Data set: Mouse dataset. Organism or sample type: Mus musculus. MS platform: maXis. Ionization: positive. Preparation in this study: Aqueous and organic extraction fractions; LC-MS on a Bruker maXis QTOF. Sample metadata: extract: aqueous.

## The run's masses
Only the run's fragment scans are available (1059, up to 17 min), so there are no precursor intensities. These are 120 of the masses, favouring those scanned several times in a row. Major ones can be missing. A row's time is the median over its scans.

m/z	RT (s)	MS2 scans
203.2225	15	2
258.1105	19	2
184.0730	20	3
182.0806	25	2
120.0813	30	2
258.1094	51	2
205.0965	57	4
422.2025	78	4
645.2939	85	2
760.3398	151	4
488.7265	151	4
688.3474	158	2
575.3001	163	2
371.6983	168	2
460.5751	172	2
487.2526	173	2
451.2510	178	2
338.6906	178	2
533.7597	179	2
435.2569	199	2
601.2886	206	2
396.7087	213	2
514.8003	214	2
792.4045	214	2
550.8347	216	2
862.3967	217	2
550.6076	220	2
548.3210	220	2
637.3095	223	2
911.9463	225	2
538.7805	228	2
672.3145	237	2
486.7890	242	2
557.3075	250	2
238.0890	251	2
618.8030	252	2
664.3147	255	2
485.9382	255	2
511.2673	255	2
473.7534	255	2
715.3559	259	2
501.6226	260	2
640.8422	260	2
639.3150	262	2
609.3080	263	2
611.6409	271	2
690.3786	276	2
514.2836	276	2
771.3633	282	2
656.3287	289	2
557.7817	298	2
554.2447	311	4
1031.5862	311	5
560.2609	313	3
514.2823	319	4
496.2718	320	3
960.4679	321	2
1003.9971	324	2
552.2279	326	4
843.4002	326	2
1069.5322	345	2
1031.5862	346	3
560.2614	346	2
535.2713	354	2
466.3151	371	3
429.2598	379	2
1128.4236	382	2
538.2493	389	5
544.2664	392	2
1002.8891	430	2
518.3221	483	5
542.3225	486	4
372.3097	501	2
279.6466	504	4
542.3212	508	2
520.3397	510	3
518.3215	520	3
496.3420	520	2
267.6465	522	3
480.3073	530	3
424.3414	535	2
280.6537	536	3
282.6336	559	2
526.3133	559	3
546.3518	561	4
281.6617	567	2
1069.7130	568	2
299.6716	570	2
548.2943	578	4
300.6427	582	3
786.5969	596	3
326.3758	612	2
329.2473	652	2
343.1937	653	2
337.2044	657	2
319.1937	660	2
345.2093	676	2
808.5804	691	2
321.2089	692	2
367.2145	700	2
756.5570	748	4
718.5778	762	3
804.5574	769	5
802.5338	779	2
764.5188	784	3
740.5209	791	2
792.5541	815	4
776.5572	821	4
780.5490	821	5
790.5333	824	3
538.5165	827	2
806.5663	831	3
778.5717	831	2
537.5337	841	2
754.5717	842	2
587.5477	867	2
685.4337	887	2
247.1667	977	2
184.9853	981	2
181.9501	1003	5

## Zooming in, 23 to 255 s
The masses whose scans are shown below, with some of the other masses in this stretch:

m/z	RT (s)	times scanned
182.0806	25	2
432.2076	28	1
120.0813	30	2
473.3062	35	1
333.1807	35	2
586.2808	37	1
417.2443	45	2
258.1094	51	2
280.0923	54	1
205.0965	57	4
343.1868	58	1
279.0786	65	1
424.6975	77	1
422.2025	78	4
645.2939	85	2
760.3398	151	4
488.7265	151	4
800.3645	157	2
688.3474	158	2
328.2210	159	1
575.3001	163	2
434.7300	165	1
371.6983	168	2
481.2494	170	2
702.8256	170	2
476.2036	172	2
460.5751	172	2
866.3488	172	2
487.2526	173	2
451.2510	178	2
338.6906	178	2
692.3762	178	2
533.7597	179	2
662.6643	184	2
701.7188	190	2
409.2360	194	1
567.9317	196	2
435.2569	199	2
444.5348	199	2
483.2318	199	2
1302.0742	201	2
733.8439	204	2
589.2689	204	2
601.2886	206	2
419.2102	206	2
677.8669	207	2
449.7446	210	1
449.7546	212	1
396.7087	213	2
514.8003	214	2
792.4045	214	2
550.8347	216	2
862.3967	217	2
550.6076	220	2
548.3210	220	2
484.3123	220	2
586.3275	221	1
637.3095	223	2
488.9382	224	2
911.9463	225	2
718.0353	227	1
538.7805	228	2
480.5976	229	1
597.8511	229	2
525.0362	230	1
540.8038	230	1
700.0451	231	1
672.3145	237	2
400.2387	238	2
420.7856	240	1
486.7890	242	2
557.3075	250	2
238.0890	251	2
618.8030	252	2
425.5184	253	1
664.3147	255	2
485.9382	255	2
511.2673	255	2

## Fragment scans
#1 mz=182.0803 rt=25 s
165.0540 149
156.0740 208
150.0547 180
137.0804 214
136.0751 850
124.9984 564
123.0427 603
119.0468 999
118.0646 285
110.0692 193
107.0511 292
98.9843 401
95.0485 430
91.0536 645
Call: The ion is C9H12NO3+. (p = 1.00).
Possible structures for C9H11NO3 [M+H]+ (probability):
- 18% Tyrosine, NC(Cc1ccc(O)cc1)C(=O)O
- 4% 3-Hydroxyphenylalanine, NC(Cc1cccc(O)c1)C(=O)O
- 3% o-Tyrosine, NC(Cc1ccccc1O)C(=O)O
- 75% other
Peaks:
- 91.0536: C7H7+
- 95.0485: C6H7O+
- 118.0646: C8H8N+
- 123.0427: C7H7O2+
- 136.0751: C8H10NO+
- 150.0547: C8H8NO2+
- 165.0540: C9H9O3+

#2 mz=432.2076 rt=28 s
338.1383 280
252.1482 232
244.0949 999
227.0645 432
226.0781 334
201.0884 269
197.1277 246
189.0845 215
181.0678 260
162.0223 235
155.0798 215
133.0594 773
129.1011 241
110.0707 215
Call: Ion C17H30N5O8+, likely [M+H]+ of C17H29N5O8; structure open. (p = 0.91). Likely class: Carboxylic acids and derivatives. A better scan would help confirm this.
Possible structures for C17H29N5O8 [M+H]+ (probability):
- 16% CC(NC(=O)C(CCC(N)=O)NC(=O)C(N)CC(=O)O)C(=O)NC(C(=O)O)C(C)C (in silico)
- 84% other
Peaks:
- 110.0707: C5H8N3+
- 133.0594: C4H9N2O3+
- 155.0798: C7H11N2O2+
- 197.1277: C10H17N2O2+
- 227.0645: C9H11N2O5+
- 244.0949: C14H14NO3+
- 252.1482: C16H18N3+

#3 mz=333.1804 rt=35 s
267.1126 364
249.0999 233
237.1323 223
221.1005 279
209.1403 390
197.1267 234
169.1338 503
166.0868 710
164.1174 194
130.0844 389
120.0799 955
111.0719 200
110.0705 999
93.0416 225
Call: Best ion formula, uncertain: C18H25N2O4+.

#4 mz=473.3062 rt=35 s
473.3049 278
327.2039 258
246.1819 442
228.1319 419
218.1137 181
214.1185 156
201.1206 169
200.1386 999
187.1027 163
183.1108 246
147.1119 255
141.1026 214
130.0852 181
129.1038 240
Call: Ion C21H41N6O6+, likely [M+H]+ of C21H40N6O6; structure open. A better scan would help confirm this. (p = 0.91).
Possible structures for C21H40N6O6 [M+H]+ (probability):
- 7% CC(C)CC(NC(=O)C(N)CC(N)=O)C(=O)NC(C(=O)NC(CCCCN)C(=O)O)C(C)C (in silico)
- 5% CCC(C)C(NC(=O)C(N)CC(N)=O)C(=O)NC(C(=O)NC(CCCCN)C(=O)O)C(C)C (in silico)
- 88% other
Peaks:
- 130.0852: C6H12NO2+
- 141.1026: C7H13N2O+
- 147.1119: C6H15N2O2+
- 200.1386: C9H18N3O2+
- 214.1185: C9H16N3O3+
- 473.3049: C21H41N6O6+ precursor

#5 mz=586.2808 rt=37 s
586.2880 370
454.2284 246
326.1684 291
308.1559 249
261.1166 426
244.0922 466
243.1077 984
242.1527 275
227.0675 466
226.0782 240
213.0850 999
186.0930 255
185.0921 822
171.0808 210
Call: Ion C24H40N7O10+, likely [M+H]+ of C24H39N7O10; structure open. (p = 0.89). Likely class: Polypeptides. A better scan would help confirm this.
Peaks:
- 171.0808: C12H11O+
- 185.0921: C8H13N2O3+
- 213.0850: C9H13N2O4+
- 242.1527: C16H20NO+
- 308.1559: C10H22N5O6+
- 326.1684: C15H24N3O5+
- 454.2284: C20H32N5O7+

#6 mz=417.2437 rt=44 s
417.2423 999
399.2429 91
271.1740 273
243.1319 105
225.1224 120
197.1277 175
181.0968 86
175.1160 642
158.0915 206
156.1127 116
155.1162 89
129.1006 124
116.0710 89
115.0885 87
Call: Ion C17H33N6O6+, likely [M+H]+ of C17H32N6O6; structure open. (p = 0.92). Likely class: Polypeptides. A better scan would help confirm this.
Peaks:
- 116.0710: C5H10NO2+
- 155.1162: C8H15N2O+
- 156.1127: C7H14N3O+
- 158.0915: C6H12N3O2+
- 181.0968: C9H13N2O2+
- 197.1277: C10H17N2O2+
- 225.1224: C11H17N2O3+
- 243.1319: C11H19N2O4+
- 271.1740: C12H23N4O3+
- 417.2423: C17H33N6O6+ precursor

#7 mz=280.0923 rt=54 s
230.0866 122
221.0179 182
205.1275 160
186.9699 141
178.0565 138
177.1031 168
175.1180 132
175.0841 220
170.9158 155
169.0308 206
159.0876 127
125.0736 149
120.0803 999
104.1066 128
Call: Best ion formula, uncertain: C8H20NNaO6P+. Another ion of the same compound would help confirm this.

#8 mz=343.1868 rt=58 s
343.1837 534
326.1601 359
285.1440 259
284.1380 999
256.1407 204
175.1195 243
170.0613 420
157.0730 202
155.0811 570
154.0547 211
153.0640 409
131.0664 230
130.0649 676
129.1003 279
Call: Tentatively NC(N)=NCCCC1NC(=O)C(Cc2c[nH]c3ccccc23)NC1=O or a related isomer (C17H22N6O2, [M+H]+). (p = 0.51). Likely class: Indoles and derivatives. A better scan would help confirm this.
Peaks:
- 130.0649: C9H8N+
- 155.0811: C7H11N2O2+
- 256.1407: C13H16N6+•
- 284.1380: C16H18N3O2+
- 326.1601: C17H20N5O2+
- 343.1837: C17H23N6O2+ precursor

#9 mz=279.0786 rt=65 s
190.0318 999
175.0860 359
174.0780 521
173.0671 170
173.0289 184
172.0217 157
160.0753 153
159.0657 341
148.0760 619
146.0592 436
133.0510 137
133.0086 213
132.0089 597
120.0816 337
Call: Tentatively O=C(O)C1CSC(Cc2c[nH]c3ccc(O)cc23)N1 (C13H14N2O3S, [M+H]+). (p = 0.67).
Possible structures for C13H14N2O3S [M+H]+ (probability):
- 67% O=C(O)C1CSC(Cc2c[nH]c3ccc(O)cc23)N1
- 33% other
Peaks:
- 133.0510: C8H7NO+•
- 146.0592: C9H8NO+
- 148.0760: C9H10NO+
- 160.0753: C10H10NO+
- 172.0217: C10H6NS+
- 173.0289: C10H7NS+•
- 174.0780: C10H10N2O+•
- 175.0860: C10H11N2O+
- 190.0318: C10H8NOS+

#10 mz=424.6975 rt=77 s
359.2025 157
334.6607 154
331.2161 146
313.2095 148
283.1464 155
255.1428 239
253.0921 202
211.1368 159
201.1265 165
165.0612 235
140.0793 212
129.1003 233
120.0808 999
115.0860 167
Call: Small ions: 115.0860 C5H11N2O+. No formula scored well. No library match.

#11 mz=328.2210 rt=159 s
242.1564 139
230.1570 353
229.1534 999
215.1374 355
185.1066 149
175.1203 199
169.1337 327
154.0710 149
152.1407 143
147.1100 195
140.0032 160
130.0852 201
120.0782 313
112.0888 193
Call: Best ion formula, uncertain: C16H30N3O4+. Much of the strong signal is not assigned to this ion.

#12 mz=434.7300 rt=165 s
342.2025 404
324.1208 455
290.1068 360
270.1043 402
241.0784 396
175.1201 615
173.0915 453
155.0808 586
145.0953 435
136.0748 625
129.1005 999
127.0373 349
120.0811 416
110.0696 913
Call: Small ions: 145.0953 C6H13N2O2+. No formula scored well. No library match.

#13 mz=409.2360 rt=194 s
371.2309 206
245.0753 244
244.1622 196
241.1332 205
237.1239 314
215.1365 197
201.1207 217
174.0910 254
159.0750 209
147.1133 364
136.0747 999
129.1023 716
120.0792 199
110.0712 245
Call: No formula scored well. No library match.

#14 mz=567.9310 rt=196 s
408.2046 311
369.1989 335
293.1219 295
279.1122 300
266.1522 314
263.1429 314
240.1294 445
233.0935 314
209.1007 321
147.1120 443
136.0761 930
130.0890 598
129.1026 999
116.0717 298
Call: Small ions: 136.0761 C8H10NO+. No formula scored well. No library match.

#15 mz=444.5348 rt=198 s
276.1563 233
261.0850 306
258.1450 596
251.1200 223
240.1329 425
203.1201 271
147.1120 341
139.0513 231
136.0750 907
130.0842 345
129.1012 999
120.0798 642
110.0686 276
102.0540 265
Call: Small ions: 102.0540 C4H8NO2+. No formula scored well. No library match.

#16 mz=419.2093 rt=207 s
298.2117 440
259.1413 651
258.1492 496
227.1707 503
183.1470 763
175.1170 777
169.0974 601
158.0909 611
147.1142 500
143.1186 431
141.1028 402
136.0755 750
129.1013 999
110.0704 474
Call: No formula scored well. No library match.

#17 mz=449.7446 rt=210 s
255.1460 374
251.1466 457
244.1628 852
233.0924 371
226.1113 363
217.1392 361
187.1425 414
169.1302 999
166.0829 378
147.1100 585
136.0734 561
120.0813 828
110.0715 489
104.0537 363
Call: No formula scored well. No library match.

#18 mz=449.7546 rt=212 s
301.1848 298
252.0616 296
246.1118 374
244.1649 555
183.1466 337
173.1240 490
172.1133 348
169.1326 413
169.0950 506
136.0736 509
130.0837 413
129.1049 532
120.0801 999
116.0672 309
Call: No formula scored well. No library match.

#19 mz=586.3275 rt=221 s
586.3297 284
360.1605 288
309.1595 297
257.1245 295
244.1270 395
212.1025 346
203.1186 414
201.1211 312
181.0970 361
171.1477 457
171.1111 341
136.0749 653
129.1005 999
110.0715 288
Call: No formula scored well. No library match.

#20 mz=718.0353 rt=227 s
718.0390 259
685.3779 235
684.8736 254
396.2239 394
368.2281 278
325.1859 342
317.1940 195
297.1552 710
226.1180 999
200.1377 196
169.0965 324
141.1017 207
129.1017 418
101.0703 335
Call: Small ions: 101.0703 C4H9N2O+. No formula scored well. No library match.

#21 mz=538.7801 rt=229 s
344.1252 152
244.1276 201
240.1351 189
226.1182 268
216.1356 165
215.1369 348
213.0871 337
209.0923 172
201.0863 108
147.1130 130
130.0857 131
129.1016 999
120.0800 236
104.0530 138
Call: No formula scored well. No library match.

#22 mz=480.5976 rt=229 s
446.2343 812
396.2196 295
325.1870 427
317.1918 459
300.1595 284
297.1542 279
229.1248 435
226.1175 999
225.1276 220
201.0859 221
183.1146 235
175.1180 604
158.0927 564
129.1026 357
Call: No formula scored well. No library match.

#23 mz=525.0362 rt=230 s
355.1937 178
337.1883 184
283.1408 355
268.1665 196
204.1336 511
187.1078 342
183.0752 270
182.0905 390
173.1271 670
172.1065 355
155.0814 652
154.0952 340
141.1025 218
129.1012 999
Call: Small ions: 141.1025 C7H13N2O+. No formula scored well. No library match.

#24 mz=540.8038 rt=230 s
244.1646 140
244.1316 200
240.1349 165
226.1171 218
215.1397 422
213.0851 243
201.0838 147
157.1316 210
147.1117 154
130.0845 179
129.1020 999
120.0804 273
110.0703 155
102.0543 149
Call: Small ions: 102.0543 C4H8NO2+. No formula scored well. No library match.

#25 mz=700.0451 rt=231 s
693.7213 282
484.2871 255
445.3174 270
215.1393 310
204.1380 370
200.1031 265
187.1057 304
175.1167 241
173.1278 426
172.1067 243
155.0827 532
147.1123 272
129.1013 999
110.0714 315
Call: Formula only (level 4): C19H21F3N3O20P, [M+H]+.
Peaks:
- 147.1123: C6H15N2O2+
- 172.1067: C7H14N3O2+
- 173.1278: C8H17N2O2+
- 215.1393: C10H19N2O3+

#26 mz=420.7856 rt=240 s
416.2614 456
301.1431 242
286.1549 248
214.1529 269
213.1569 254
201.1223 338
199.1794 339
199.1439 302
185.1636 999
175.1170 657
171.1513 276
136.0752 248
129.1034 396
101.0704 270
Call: Small ions: 101.0704 C4H9N2O+. No formula scored well. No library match.

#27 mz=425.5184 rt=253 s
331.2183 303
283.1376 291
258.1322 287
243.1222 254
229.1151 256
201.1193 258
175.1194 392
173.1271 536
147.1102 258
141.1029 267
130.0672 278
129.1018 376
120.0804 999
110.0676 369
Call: No formula scored well. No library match.

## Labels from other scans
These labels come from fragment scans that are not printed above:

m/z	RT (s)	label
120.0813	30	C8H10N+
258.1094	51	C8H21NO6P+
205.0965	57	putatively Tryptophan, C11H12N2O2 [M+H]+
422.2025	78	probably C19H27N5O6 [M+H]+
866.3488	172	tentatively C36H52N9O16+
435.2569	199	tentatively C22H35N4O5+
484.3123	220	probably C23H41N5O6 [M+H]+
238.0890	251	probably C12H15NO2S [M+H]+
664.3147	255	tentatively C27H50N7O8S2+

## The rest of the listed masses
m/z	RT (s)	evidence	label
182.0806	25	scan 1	C9H12NO3+
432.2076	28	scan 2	probably C17H29N5O8 [M+H]+
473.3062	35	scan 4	probably C21H40N6O6 [M+H]+
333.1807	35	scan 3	tentatively C18H25N2O4+
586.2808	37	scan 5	probably C24H39N7O10 [M+H]+
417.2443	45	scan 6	probably C17H32N6O6 [M+H]+
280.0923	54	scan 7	tentatively C8H20NNaO6P+
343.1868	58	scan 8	tentatively NC(N)=NCCCC1NC(=O)C(Cc2c[nH]c3ccccc23)NC1=O or an isomer, C17H22N6O2 [M+H]+
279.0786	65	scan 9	tentatively O=C(O)C1CSC(Cc2c[nH]c3ccc(O)cc23)N1, C13H14N2O3S [M+H]+
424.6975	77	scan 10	unknown
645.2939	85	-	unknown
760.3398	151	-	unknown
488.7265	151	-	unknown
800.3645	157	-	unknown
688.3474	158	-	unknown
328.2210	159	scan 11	tentatively C16H30N3O4+ (the spectrum may be mixed)
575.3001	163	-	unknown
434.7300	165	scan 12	unknown
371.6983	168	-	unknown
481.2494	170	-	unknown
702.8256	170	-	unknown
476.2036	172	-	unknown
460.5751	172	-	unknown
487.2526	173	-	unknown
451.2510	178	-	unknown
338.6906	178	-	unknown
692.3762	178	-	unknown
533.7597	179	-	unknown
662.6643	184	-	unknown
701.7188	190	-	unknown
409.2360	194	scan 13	unknown
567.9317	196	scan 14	unknown
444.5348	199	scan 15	unknown
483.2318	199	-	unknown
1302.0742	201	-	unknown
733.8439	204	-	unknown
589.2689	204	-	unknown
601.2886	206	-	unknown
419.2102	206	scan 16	unknown
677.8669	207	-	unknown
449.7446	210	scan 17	unknown
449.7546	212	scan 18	unknown
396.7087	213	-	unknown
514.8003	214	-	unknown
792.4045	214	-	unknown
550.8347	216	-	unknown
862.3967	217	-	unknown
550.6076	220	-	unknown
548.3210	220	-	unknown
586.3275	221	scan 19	unknown
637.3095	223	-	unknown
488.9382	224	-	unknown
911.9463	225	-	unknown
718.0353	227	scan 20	unknown
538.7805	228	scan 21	unknown
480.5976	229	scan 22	unknown
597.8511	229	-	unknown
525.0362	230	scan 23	unknown
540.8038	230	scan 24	unknown
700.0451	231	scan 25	probably C19H21F3N3O20P [M+H]+
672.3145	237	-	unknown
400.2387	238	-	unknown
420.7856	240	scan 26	unknown
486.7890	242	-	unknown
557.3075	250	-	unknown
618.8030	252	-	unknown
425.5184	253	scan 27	unknown
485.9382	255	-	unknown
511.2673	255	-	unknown